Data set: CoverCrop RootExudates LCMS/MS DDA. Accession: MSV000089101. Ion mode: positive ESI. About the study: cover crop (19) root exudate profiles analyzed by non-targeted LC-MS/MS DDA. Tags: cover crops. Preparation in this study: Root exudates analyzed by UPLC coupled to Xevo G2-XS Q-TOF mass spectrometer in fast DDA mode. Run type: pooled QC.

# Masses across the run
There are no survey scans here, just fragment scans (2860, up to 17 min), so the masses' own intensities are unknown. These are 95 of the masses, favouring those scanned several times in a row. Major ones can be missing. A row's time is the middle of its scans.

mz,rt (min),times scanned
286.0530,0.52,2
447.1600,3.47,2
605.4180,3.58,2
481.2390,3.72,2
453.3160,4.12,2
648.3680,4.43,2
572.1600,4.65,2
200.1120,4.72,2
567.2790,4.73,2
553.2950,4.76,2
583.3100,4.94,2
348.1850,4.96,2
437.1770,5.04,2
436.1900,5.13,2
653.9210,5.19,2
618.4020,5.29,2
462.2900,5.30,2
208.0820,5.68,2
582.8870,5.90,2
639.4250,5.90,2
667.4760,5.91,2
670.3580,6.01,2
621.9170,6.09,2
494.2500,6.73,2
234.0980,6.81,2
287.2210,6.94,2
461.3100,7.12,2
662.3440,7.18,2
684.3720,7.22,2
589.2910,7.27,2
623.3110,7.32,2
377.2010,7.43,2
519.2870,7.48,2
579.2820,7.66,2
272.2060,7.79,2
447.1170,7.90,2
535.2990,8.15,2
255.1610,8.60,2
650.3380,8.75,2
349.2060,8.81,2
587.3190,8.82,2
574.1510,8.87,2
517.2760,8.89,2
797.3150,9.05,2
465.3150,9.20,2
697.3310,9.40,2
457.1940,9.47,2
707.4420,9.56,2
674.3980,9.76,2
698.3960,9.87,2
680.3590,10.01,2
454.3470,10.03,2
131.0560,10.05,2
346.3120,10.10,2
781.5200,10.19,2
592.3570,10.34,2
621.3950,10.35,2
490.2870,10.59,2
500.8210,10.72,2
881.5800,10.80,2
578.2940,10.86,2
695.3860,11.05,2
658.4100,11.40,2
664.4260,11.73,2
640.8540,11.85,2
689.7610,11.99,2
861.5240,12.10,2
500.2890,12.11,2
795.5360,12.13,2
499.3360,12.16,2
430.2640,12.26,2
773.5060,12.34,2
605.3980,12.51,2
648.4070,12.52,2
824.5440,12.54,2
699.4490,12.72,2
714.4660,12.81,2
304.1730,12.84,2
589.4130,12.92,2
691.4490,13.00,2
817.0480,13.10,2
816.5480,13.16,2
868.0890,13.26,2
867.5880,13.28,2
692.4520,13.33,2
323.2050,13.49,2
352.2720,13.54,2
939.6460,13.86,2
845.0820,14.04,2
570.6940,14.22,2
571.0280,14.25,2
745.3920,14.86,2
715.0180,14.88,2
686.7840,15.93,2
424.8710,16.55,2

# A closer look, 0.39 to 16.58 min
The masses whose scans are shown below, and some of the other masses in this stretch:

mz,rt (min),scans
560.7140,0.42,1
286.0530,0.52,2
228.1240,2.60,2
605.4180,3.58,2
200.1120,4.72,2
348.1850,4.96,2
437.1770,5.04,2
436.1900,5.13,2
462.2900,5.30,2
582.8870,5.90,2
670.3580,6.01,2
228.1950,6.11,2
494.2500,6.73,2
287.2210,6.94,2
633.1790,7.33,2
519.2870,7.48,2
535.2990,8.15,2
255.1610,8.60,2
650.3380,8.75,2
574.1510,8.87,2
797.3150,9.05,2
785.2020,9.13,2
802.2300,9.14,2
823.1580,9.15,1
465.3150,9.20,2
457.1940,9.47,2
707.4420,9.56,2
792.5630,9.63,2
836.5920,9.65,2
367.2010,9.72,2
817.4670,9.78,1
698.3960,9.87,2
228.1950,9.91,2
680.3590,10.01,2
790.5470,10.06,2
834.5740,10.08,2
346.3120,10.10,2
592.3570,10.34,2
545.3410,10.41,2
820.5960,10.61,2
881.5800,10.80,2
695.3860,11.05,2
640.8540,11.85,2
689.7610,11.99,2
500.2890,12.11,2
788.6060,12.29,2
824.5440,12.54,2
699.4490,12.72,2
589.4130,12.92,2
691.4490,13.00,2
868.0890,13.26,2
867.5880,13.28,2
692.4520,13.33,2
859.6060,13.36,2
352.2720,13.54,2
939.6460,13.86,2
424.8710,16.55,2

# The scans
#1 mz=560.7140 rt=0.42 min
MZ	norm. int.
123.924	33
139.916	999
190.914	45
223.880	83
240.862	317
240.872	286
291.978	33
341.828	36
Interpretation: Reads as inorganic or metal-containing ion. (p = 0.65)

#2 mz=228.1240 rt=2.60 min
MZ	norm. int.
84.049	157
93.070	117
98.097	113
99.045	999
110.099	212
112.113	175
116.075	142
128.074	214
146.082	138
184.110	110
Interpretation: Composition C11H18NO4+; not identified further. A better scan would help confirm this. (p = 0.92).
Peak assignments:
- m/z 93.070 C7H9+
- m/z 98.097 C6H12N+
- m/z 99.045 C5H7O2+
- m/z 112.113 C7H14N+
- m/z 146.082 C6H12NO3+

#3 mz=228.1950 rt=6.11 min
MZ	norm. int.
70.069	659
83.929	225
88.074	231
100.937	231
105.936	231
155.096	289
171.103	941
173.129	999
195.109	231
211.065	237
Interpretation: Tentative composition C13H26NO2+.

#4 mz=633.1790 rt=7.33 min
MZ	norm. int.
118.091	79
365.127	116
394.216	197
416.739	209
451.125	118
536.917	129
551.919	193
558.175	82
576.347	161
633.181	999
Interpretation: Tentative composition C28H34NaO15+.

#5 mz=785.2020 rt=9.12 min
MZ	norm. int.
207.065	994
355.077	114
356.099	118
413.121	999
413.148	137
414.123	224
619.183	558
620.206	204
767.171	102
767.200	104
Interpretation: Tentative composition C41H37O16+. Another ion of the same compound would help confirm this. (p = 0.54).
Peak assignments:
- m/z 207.065 C11H11O4+
- m/z 619.183 C33H31O12+
- m/z 767.200 C41H35O15+

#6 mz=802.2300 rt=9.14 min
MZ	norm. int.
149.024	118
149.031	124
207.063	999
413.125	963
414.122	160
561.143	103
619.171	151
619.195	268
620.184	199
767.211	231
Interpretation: Tentative composition C41H40NO16+. (p = 0.74).
Peak assignments:
- m/z 149.024 C8H5O3+
- m/z 207.063 C11H11O4+
- m/z 619.195 C37H31O9+

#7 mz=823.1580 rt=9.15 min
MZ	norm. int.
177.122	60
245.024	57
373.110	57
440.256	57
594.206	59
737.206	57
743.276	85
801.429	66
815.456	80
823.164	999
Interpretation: Tentative composition C41H36KO16+. Another ion of the same compound would help confirm this.

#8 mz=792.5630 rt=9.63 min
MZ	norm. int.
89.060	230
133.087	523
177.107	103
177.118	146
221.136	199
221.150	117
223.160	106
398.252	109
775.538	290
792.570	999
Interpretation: Tentative composition C38H82NO15+. A better scan would help confirm this. (p = 0.81).
Peak assignments:
- m/z 89.060 C4H9O2+
- m/z 133.087 C6H13O3+
- m/z 221.136 C10H21O5+
- m/z 775.538 C38H79O15+
- m/z 792.570 C38H82NO15+ precursor

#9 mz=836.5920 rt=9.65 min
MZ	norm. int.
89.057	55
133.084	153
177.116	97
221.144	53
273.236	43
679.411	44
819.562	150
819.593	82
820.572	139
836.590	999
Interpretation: Composition C40H86NO16+; not identified further. (p = 0.91). Class: Organooxygen compounds. A better scan would help confirm this.
Peak assignments:
- m/z 133.084 C6H13O3+
- m/z 679.411 C30H63O16+
- m/z 819.562 C40H83O16+
- m/z 836.590 C40H86NO16+ precursor

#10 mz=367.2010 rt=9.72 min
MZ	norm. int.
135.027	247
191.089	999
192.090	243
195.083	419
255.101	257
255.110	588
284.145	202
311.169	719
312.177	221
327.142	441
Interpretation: Tentative composition C22H27N2O3+. Some main peaks are unassigned, so the spectrum may be mixed.

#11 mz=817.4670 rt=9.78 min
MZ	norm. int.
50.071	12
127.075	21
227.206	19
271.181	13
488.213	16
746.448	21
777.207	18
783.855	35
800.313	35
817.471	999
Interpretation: Tentative composition C40H74KO14+. Another ion of the same compound would help confirm this.

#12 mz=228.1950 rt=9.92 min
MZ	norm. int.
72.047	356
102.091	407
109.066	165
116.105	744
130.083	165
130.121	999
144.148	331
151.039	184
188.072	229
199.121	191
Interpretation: Tentative composition C13H26NO2+. A better scan would help confirm this.

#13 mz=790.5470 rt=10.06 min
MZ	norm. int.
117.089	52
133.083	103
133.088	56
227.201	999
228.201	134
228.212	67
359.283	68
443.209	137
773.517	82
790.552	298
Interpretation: Likely CCCCCCCCCCCC(=O)OCCOCCOCCOCCOCCOCCOCCOCCOCCOCCOCCOCCOCCO or a close isomer (C38H76O15, [M+NH4]+). (p = 0.70). Class: Fatty Acyls.
Peak assignments:
- m/z 227.201 C14H27O2+
- m/z 790.552 C38H80NO15+ precursor

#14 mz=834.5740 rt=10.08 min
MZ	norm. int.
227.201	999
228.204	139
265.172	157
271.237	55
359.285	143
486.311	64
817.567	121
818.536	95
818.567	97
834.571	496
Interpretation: Likely CCCCCCCCCCCC(=O)OCCOCCOCCOCCOCCOCCOCCOCCOCCOCCOCCOCCOCCOCCO or a close isomer (C40H80O16, [M+NH4]+). A better scan would help confirm this. (p = 0.70).
Peak assignments:
- m/z 227.201 C14H27O2+
- m/z 834.571 C40H84NO16+ precursor

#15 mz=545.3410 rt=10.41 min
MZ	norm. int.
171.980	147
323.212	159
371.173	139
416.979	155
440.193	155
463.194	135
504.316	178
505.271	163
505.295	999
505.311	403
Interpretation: Tentative composition C30H50NaO7+. This spectrum alone may not be enough to confirm it.

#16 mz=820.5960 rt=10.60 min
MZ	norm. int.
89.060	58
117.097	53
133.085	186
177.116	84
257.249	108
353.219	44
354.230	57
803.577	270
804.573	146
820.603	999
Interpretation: Tentative composition C40H86NO15+. (p = 0.58).
Peak assignments:
- m/z 89.060 C4H9O2+
- m/z 133.085 C6H13O3+
- m/z 257.249 C16H33O2+
- m/z 354.230 C19H32NO5+
- m/z 803.577 C40H83O15+
- m/z 804.573 C39H82NO15+
- m/z 820.603 C40H86NO15+ precursor

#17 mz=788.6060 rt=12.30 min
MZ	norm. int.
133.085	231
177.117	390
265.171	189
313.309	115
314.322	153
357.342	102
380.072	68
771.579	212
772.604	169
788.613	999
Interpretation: Tentative composition C40H86NO13+.

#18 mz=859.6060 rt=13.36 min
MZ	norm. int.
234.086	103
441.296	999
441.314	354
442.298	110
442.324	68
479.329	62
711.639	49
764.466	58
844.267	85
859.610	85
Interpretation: Composition C52H84NaO8+; not identified further. A better scan would help confirm this. (p = 0.95).
Peak assignments:
- m/z 479.329 C33H44NaO+
- m/z 859.610 C52H84NaO8+ precursor

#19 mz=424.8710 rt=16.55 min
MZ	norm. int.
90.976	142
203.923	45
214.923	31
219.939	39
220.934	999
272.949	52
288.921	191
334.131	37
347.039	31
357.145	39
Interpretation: Reads as inorganic or metal-containing ion. (p = 0.80)

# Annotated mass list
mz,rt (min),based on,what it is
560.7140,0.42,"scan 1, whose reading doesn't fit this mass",no label
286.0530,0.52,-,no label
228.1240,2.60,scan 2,probably C11H18NO4+
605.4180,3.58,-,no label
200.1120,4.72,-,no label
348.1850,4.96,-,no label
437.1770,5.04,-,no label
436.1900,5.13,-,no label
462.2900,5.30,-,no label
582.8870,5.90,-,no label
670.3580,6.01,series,"probably an ethoxylated polymer, in a series 44.026 Da apart in neutral mass"
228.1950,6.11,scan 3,tentatively C13H26NO2+
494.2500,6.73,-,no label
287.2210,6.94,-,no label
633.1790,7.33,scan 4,tentatively C28H34NaO15+
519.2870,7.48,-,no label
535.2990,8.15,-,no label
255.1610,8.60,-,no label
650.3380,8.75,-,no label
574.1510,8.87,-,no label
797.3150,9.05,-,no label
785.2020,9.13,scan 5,tentatively C41H37O16+
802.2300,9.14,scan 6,tentatively C41H40NO16+
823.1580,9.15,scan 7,tentatively C41H36KO16+
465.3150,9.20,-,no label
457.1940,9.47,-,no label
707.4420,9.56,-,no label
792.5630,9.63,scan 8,tentatively C38H82NO15+
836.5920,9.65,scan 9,probably C40H86NO16+
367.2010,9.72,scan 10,tentatively C22H27N2O3+ (the spectrum may be mixed)
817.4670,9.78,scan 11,tentatively C40H74KO14+
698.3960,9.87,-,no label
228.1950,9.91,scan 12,tentatively C13H26NO2+
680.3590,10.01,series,"probably an ethoxylated polymer, in a series 44.026 Da apart in neutral mass"
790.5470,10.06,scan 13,"likely CCCCCCCCCCCC(=O)OCCOCCOCCOCCOCCOCCOCCOCCOCCOCCOCCOCCOCCO or an isomer, C38H76O15 [M+NH4]+, usually a lab contaminant"
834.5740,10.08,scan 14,"likely CCCCCCCCCCCC(=O)OCCOCCOCCOCCOCCOCCOCCOCCOCCOCCOCCOCCOCCOCCO or an isomer, C40H80O16 [M+NH4]+, usually a lab contaminant"
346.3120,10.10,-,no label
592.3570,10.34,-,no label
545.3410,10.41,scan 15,tentatively C30H50NaO7+
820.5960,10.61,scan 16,tentatively C40H86NO15+
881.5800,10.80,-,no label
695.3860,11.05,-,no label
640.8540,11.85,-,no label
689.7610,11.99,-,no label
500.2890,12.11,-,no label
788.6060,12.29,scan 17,tentatively C40H86NO13+
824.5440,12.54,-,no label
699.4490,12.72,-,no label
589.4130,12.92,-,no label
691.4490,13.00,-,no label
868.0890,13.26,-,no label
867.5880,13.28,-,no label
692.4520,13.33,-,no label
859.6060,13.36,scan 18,probably C52H84NaO8+
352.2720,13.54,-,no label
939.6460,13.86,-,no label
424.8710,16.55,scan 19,probably an inorganic or metal-containing ion